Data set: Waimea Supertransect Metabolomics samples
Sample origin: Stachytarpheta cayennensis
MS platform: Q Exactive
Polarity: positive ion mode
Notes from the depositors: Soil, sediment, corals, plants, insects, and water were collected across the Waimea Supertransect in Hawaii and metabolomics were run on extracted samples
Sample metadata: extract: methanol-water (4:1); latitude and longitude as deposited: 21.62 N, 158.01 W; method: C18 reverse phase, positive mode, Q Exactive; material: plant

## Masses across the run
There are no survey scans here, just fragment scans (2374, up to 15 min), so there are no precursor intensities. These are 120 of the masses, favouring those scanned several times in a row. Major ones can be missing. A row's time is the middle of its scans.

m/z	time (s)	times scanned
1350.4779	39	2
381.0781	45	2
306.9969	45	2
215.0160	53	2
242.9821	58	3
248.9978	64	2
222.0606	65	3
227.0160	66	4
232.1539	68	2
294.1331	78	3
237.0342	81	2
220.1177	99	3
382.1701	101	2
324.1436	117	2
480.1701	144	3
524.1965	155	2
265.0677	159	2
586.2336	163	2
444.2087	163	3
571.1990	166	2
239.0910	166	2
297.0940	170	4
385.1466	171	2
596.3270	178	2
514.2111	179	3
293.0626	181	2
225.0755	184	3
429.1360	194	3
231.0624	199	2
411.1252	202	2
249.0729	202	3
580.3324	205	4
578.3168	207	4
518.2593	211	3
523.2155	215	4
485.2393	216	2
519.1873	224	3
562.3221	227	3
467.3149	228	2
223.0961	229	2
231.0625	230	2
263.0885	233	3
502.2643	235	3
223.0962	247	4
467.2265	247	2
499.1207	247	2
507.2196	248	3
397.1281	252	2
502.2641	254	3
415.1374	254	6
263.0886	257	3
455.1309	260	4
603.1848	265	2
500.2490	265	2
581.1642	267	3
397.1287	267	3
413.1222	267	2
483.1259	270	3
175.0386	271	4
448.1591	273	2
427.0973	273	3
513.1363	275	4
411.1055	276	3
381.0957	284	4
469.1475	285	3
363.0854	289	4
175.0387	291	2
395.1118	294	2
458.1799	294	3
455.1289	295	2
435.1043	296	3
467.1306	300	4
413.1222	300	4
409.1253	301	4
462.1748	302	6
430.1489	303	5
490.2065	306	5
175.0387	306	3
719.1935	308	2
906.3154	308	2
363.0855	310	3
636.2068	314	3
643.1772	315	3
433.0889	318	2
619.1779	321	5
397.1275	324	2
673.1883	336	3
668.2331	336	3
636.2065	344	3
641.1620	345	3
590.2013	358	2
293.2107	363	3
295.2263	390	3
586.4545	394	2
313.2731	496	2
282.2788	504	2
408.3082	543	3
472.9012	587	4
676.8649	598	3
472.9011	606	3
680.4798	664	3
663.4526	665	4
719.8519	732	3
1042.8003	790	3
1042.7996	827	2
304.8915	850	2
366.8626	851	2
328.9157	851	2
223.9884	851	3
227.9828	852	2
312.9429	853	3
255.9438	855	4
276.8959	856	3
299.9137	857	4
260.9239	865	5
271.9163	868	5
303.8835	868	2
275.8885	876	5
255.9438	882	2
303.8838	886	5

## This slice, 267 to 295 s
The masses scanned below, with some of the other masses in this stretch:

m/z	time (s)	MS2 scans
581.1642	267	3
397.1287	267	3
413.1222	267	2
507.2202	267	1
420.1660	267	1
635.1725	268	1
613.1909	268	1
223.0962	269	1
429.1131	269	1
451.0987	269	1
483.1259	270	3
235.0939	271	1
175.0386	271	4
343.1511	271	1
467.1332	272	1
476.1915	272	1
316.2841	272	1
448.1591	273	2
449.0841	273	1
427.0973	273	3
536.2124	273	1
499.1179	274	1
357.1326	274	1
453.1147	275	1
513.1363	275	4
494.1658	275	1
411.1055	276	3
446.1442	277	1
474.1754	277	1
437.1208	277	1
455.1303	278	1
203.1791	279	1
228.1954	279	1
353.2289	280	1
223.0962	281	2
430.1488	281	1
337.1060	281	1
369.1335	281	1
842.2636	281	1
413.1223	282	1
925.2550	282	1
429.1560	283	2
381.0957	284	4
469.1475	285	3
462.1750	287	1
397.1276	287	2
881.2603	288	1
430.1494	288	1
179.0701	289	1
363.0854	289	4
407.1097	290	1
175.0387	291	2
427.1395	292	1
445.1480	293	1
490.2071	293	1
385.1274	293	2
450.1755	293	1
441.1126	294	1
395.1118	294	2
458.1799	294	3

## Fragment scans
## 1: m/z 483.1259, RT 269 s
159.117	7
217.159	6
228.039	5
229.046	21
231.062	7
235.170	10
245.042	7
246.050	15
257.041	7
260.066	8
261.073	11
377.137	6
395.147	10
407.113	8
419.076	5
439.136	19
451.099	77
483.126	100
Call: Ion formula probably C23H24NaO10+. (p = 0.66).
Peak formulas, by exact mass:
- 159.117 C12H15+
- 217.159 C15H21O+
- 231.062 C11H12NaO4+
- 245.042 C11H10NaO5+
- 246.050 C11H11NaO5+•
- 257.041 C12H10NaO5+
- 261.073 C12H14NaO5+
- 377.137 C21H22NaO5+
- 395.147 C21H24NaO6+
- 407.113 C23H19O7+
- 439.136 C22H24NaO8+
- 451.099 C22H20NaO9+
- 483.126 precursor

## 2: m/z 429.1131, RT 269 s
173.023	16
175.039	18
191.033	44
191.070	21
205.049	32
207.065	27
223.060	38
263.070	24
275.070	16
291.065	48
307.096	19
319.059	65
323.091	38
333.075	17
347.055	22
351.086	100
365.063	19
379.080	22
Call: Likely metal adduct ion. (p = 0.63)

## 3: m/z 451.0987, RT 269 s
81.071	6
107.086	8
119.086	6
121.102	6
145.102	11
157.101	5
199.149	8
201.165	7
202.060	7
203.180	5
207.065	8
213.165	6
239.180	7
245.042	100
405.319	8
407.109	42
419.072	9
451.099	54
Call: Ion formula probably C22H20NaO9+. Possibly formed in the source. (p = 0.78).
Peak formulas, by exact mass:
- 81.071 C6H9+
- 107.086 C8H11+
- 119.086 C9H11+
- 121.102 C9H13+
- 145.102 C11H13+
- 157.101 C12H13+
- 207.065 C11H11O4+
- 245.042 C11H10NaO5+
- 451.099 precursor

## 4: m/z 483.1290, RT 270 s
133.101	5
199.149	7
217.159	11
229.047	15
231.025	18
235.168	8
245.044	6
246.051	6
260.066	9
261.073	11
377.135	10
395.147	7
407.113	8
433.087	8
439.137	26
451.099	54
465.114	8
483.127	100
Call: Low-mass fragments fit 133.101 C10H13+.

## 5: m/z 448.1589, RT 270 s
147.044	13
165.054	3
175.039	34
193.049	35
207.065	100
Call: Ion C22H26NO9+, likely [M+NH4]+ of C22H22O9; structure open. (p = 0.73).
Chance of each structure for C22H22O9 [M+NH4]+:
- COc1cc(C=CC(=O)Oc2c(OC)cc(C=CC(=O)O)cc2OC)cc(OC)c1O, p=0.21
- none of these, p=0.79
Peak formulas, by exact mass:
- 147.044 C9H7O2+
- 175.039 C10H7O3+
- 193.049 C10H9O4+
- 207.065 C11H11O4+

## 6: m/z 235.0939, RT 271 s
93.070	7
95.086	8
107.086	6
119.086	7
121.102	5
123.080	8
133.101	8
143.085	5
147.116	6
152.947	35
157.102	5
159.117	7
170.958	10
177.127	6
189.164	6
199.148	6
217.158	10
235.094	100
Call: Ion C11H16NaO4+, likely [M+Na]+ of C11H16O4; structure open.

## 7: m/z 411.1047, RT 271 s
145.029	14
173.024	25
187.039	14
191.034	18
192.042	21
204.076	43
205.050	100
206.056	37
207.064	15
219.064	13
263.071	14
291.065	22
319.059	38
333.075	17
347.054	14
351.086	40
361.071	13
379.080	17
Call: Losses from the precursor: CH4O to 379.080.

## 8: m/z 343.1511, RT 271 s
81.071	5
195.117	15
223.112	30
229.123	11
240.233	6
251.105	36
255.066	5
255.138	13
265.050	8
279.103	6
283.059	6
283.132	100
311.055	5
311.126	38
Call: Ion formula probably C18H24NaO5+. (p = 0.83).
Peak formulas, by exact mass:
- 81.071 C6H9+
- 195.117 C15H15+
- 223.112 C16H15O+
- 229.123 C15H17O2+
- 251.105 C15H16NaO2+
- 255.138 C17H19O2+
- 283.132 C18H19O3+
- 311.126 C17H20NaO4+

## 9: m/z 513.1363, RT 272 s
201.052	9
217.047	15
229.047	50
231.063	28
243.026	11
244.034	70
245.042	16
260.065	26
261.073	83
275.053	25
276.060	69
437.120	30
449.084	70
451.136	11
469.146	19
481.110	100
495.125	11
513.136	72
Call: Ion C24H26NaO11+, likely [M+Na]+ of C24H26O11; structure open. (p = 0.88).
Peak formulas, by exact mass:
- 201.052 C10H10NaO3+
- 217.047 C10H10NaO4+
- 229.047 C11H10NaO4+
- 231.063 C11H12NaO4+
- 243.026 C11H8NaO5+
- 244.034 C11H9NaO5+•
- 245.042 C11H10NaO5+
- 260.065 C12H13NaO5+•
- 261.073 C12H14NaO5+
- 275.053 C12H12NaO6+
- 276.060 C12H13NaO6+•
- 437.120 C22H22NaO8+
- 451.136 C23H24NaO8+
- 481.110 C23H22NaO10+
- 513.136 precursor

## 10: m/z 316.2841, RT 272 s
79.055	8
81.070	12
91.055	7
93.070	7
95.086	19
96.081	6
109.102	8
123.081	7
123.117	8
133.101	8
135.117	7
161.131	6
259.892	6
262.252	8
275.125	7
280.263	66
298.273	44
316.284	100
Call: Ion C18H38NO3+, likely [M+H]+ of C18H37NO3; structure open. (p = 0.73).
Peak formulas, by exact mass:
- 79.055 C6H7+
- 81.070 C6H9+
- 91.055 C7H7+
- 93.070 C7H9+
- 95.086 C7H11+
- 96.081 C6H10N+
- 109.102 C8H13+
- 123.081 C8H11O+
- 123.117 C9H15+
- 133.101 C10H13+
- 135.117 C10H15+
- 262.252 C18H32N+
- 280.263 C18H34NO+
- 316.284 precursor

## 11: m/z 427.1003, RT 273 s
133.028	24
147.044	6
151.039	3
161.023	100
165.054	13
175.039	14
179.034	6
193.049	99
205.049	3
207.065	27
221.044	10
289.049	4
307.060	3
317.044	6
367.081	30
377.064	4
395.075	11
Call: Ion formula probably C22H19O9+. A better scan would help confirm this. (p = 0.60).
Peak formulas, by exact mass:
- 133.028 C8H5O2+
- 147.044 C9H7O2+
- 161.023 C9H5O3+
- 165.054 C9H9O3+
- 175.039 C10H7O3+
- 179.034 C9H7O4+
- 193.049 C10H9O4+
- 207.065 C11H11O4+
- 221.044 C11H9O5+
- 367.081 C20H15O7+

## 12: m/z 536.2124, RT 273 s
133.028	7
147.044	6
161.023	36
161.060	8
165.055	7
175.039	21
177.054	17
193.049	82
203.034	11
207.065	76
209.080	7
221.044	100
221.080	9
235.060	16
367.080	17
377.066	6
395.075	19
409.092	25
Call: Ion C26H34NO11+, likely [M+NH4]+ of C26H30O11; structure open. (p = 0.84).
Peak formulas, by exact mass:
- 133.028 C8H5O2+
- 147.044 C9H7O2+
- 161.023 C9H5O3+
- 161.060 C10H9O2+
- 165.055 C9H9O3+
- 175.039 C10H7O3+
- 177.054 C10H9O3+
- 193.049 C10H9O4+
- 203.034 C11H7O4+
- 207.065 C11H11O4+
- 209.080 C11H13O4+
- 221.044 C11H9O5+
- 221.080 C12H13O4+
- 235.060 C12H11O5+

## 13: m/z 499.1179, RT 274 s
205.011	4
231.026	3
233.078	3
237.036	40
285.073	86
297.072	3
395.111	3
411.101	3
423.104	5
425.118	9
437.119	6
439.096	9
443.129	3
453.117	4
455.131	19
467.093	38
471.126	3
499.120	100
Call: Losses from the precursor: CH4O to 467.093, C2H2O3 to 425.118.

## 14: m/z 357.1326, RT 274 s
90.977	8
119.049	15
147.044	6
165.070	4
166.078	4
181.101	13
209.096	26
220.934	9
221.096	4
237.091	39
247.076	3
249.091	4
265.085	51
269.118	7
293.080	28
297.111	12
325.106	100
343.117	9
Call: Ion C20H21O6+, likely [M+H]+ of C20H20O6; structure open. (p = 0.86).
Peak formulas, by exact mass:
- 119.049 C8H7O+
- 147.044 C9H7O2+
- 165.070 C13H9+
- 181.101 C14H13+
- 209.096 C15H13O+
- 221.096 C16H13O+
- 237.091 C16H13O2+
- 265.085 C17H13O3+
- 269.118 C17H17O3+
- 293.080 C18H13O4+

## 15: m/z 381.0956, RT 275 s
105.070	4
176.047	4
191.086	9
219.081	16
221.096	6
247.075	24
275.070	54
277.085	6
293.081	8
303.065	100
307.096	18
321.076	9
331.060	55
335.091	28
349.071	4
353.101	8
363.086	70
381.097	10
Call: Ion formula probably C21H17O7+. (p = 0.66).
Peak formulas, by exact mass:
- 191.086 C15H11+
- 219.081 C16H11O+
- 221.096 C16H13O+
- 247.075 C17H11O2+
- 275.070 C18H11O3+
- 293.081 C18H13O4+
- 303.065 C19H11O4+
- 321.076 C19H13O5+
- 331.060 C20H11O5+
- 349.071 C20H13O6+
- 353.101 C20H17O6+
- 363.086 C21H15O6+
- 381.097 precursor

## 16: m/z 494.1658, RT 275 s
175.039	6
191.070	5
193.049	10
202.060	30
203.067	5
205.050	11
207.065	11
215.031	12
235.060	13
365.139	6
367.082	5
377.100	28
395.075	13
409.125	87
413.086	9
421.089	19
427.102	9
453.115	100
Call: Ion formula probably C23H28NO11+. Another ion of the same compound would help confirm this.

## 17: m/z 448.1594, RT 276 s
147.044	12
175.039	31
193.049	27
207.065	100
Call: Ion formula probably C22H26NO9+. (p = 0.73).
Peak formulas, by exact mass:
- 147.044 C9H7O2+
- 175.039 C10H7O3+
- 193.049 C10H9O4+
- 207.065 C11H11O4+

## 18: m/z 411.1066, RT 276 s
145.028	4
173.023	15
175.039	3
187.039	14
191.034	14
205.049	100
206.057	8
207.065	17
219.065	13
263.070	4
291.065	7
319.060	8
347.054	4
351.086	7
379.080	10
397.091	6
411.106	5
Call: Ion formula probably C22H19O8+. (p = 0.52).
Peak formulas, by exact mass:
- 145.028 C9H5O2+
- 187.039 C11H7O3+
- 191.034 C10H7O4+
- 205.049 C11H9O4+
- 207.065 C11H11O4+
- 219.065 C12H11O4+
- 263.070 C17H11O3+
- 291.065 C18H11O4+
- 319.060 C19H11O5+
- 347.054 C20H11O6+
- 351.086 C20H15O6+
- 379.080 C21H15O7+
- 397.091 C21H17O8+
- 411.106 precursor

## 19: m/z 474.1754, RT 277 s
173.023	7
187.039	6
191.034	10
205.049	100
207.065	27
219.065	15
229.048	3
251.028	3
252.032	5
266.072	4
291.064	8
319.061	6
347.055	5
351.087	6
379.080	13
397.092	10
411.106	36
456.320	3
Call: Ion C24H28NO9+, likely [M+NH4]+ of C24H24O9; structure open. (p = 0.89).
Peak formulas, by exact mass:
- 187.039 C11H7O3+
- 191.034 C10H7O4+
- 205.049 C11H9O4+
- 207.065 C11H11O4+
- 219.065 C12H11O4+
- 397.092 C21H17O8+

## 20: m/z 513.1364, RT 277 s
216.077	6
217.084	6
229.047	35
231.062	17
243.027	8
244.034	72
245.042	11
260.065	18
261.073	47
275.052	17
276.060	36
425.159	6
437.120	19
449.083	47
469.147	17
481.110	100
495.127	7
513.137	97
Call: Ion C24H26NaO11+, likely [M+Na]+ of C24H26O11; structure open. (p = 0.88).
Peak formulas, by exact mass:
- 217.084 C11H14NaO3+
- 229.047 C11H10NaO4+
- 231.062 C11H12NaO4+
- 243.027 C11H8NaO5+
- 244.034 C11H9NaO5+•
- 245.042 C11H10NaO5+
- 261.073 C12H14NaO5+
- 276.060 C12H13NaO6+•
- 469.147 C23H26NaO9+
- 481.110 C23H22NaO10+
- 495.127 C24H24NaO10+
- 513.137 precursor

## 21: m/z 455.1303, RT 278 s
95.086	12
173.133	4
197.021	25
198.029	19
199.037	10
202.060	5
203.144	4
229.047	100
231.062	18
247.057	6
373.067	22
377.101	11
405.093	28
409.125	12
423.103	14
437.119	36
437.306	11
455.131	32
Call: Ion formula probably C22H24NaO9+. (p = 0.66).
Peak formulas, by exact mass:
- 95.086 C7H11+
- 197.021 C10H6NaO3+
- 198.029 C10H7NaO3+•
- 199.037 C10H8NaO3+
- 229.047 C11H10NaO4+
- 231.062 C11H12NaO4+
- 377.101 C20H18NaO6+
- 409.125 C21H22NaO7+
- 455.131 precursor

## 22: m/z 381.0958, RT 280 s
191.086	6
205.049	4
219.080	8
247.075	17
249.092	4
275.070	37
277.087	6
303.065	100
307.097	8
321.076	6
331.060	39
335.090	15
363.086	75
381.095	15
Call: Ion formula probably C21H17O7+. (p = 0.66).
Peak formulas, by exact mass:
- 191.086 C15H11+
- 219.080 C16H11O+
- 247.075 C17H11O2+
- 275.070 C18H11O3+
- 277.087 C18H13O3+
- 303.065 C19H11O4+
- 307.097 C19H15O4+
- 321.076 C19H13O5+
- 331.060 C20H11O5+
- 363.086 C21H15O6+
- 381.095 precursor

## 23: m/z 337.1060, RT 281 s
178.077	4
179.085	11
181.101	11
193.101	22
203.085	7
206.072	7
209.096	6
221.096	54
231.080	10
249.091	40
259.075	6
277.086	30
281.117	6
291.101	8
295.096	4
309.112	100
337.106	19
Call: Ion formula probably C20H17O5+. (p = 0.66).
Peak formulas, by exact mass:
- 179.085 C14H11+
- 181.101 C14H13+
- 193.101 C15H13+
- 203.085 C16H11+
- 209.096 C15H13O+
- 221.096 C16H13O+
- 231.080 C17H11O+
- 249.091 C17H13O2+
- 259.075 C18H11O2+
- 277.086 C18H13O3+
- 281.117 C18H17O3+
- 291.101 C19H15O3+
- 295.096 C18H15O4+
- 309.112 C19H17O4+
- 337.106 precursor

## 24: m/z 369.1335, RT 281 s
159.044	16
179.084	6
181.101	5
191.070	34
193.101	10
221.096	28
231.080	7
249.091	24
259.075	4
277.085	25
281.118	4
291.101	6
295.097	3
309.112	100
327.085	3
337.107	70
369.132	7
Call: Ion C21H21O6+, likely [M+H]+ of C21H20O6; structure open. (p = 0.76).
Peak formulas, by exact mass:
- 159.044 C10H7O2+
- 181.101 C14H13+
- 191.070 C11H11O3+
- 193.101 C15H13+
- 221.096 C16H13O+
- 231.080 C17H11O+
- 249.091 C17H13O2+
- 309.112 C19H17O4+
- 337.107 C20H17O5+
- 369.132 precursor

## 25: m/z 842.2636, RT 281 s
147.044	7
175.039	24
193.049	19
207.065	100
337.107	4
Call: Ion formula probably C44H44NO16+. Another ion of the same compound would help confirm this. (p = 0.75).
Peak formulas, by exact mass:
- 147.044 C9H7O2+
- 175.039 C10H7O3+
- 193.049 C10H9O4+
- 207.065 C11H11O4+

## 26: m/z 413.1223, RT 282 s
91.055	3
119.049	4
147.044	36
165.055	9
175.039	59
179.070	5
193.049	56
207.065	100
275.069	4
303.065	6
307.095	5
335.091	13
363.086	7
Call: Ion formula probably C22H21O8+. (p = 0.59).
Peak formulas, by exact mass:
- 147.044 C9H7O2+
- 165.055 C9H9O3+
- 175.039 C10H7O3+
- 179.070 C10H11O3+
- 193.049 C10H9O4+
- 207.065 C11H11O4+
- 303.065 C19H11O4+
- 335.091 C20H15O5+
- 363.086 C21H15O6+

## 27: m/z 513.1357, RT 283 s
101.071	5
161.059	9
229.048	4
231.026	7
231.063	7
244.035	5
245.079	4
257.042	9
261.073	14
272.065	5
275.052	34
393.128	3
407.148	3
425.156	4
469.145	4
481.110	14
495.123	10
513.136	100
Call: Ion C24H26NaO11+, likely [M+Na]+ of C24H26O11; structure open. (p = 0.89).
Peak formulas, by exact mass:
- 161.059 C10H9O2+
- 229.048 C11H10NaO4+
- 231.063 C11H12NaO4+
- 244.035 C11H9NaO5+•
- 245.079 C12H14NaO4+
- 257.042 C12H10NaO5+
- 261.073 C12H14NaO5+
- 272.065 C13H13NaO5+•
- 275.052 C12H12NaO6+
- 407.148 C22H24NaO6+
- 425.156 C22H26NaO7+
- 481.110 C23H22NaO10+
- 513.136 precursor

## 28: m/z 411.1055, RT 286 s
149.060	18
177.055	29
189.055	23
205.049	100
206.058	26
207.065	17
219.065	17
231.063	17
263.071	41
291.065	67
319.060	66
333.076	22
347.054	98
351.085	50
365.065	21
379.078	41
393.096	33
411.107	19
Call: Losses from the precursor: H2O to 393.096, C2H6O to 365.065, C2H4O2 to 351.085.

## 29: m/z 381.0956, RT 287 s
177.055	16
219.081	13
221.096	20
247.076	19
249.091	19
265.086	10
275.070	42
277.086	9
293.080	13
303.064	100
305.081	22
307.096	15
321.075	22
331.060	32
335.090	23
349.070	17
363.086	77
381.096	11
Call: Ion formula probably C21H17O7+. (p = 0.66).
Peak formulas, by exact mass:
- 177.055 C10H9O3+
- 219.081 C16H11O+
- 221.096 C16H13O+
- 247.076 C17H11O2+
- 249.091 C17H13O2+
- 265.086 C17H13O3+
- 277.086 C18H13O3+
- 293.080 C18H13O4+
- 305.081 C19H13O4+
- 307.096 C19H15O4+
- 331.060 C20H11O5+
- 363.086 C21H15O6+
- 381.096 precursor

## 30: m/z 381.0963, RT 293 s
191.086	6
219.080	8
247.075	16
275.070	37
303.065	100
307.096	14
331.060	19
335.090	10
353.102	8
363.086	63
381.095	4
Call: Ion formula probably C21H17O7+. (p = 0.66).
Peak formulas, by exact mass:
- 191.086 C15H11+
- 219.080 C16H11O+
- 247.075 C17H11O2+
- 275.070 C18H11O3+
- 303.065 C19H11O4+
- 307.096 C19H15O4+
- 331.060 C20H11O5+
- 353.102 C20H17O6+
- 363.086 C21H15O6+
- 381.095 precursor

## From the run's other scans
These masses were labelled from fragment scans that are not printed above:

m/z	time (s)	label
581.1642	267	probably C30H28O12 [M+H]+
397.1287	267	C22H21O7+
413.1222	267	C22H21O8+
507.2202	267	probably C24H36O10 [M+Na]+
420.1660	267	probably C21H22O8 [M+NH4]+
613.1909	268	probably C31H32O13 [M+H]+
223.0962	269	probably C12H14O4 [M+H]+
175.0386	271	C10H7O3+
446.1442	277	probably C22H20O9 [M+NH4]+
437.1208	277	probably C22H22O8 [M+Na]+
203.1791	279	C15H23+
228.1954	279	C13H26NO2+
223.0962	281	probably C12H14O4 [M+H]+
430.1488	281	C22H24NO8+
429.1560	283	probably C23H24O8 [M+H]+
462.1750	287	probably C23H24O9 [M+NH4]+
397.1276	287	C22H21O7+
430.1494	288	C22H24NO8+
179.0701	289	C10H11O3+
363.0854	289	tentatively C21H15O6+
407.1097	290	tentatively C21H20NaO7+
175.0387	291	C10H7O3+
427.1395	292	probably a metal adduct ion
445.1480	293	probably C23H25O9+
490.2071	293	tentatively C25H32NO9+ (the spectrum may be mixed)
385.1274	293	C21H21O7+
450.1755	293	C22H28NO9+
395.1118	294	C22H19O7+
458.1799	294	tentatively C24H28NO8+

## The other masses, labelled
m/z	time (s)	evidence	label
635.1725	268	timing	probably [M+Na]+ of the molecule that gives 613.1909 (C31H32O13)
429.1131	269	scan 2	probably a metal adduct ion
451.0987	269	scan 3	tentatively C22H20NaO9+
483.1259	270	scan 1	tentatively C23H24NaO10+
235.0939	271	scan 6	probably C11H16O4 [M+Na]+
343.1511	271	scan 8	tentatively C18H24NaO5+
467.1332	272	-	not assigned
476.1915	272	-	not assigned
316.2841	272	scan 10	probably C18H37NO3 [M+H]+
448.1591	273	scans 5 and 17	probably C22H22O9 [M+NH4]+
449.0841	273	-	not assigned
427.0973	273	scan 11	tentatively C22H19O9+
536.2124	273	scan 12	probably C26H30O11 [M+NH4]+
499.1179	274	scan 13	not assigned
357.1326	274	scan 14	probably C20H20O6 [M+H]+
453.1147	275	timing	probably [M+Na]+ of the molecule that gives 448.1591 (C22H22O9)
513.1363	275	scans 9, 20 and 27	probably C24H26O11 [M+Na]+
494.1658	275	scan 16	tentatively C23H28NO11+
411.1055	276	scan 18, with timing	probably [M+H-H2O]+ of the molecule that gives 446.1442 (C22H20O9)
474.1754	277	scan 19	probably C24H24O9 [M+NH4]+
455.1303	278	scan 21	tentatively C22H24NaO9+
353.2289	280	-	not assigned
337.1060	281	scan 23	tentatively C20H17O5+
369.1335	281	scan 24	probably C21H20O6 [M+H]+
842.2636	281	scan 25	tentatively C44H44NO16+
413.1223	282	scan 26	tentatively C22H21O8+
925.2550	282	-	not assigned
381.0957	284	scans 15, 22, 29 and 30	tentatively C21H17O7+
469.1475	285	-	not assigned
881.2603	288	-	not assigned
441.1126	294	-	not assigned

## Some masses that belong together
- At 268 s, 2 masses probably come from one molecule, C31H32O13: 613.1909 [M+H]+ and 635.1725 [M+Na]+.
- At 273 s, 2 masses probably come from one molecule, C22H22O9: 448.1591 [M+NH4]+ and 453.1147 [M+Na]+.
- At 277 s, 2 masses probably come from one molecule, C22H20O9: 446.1442 [M+NH4]+ and 411.1055 [M+H-H2O]+.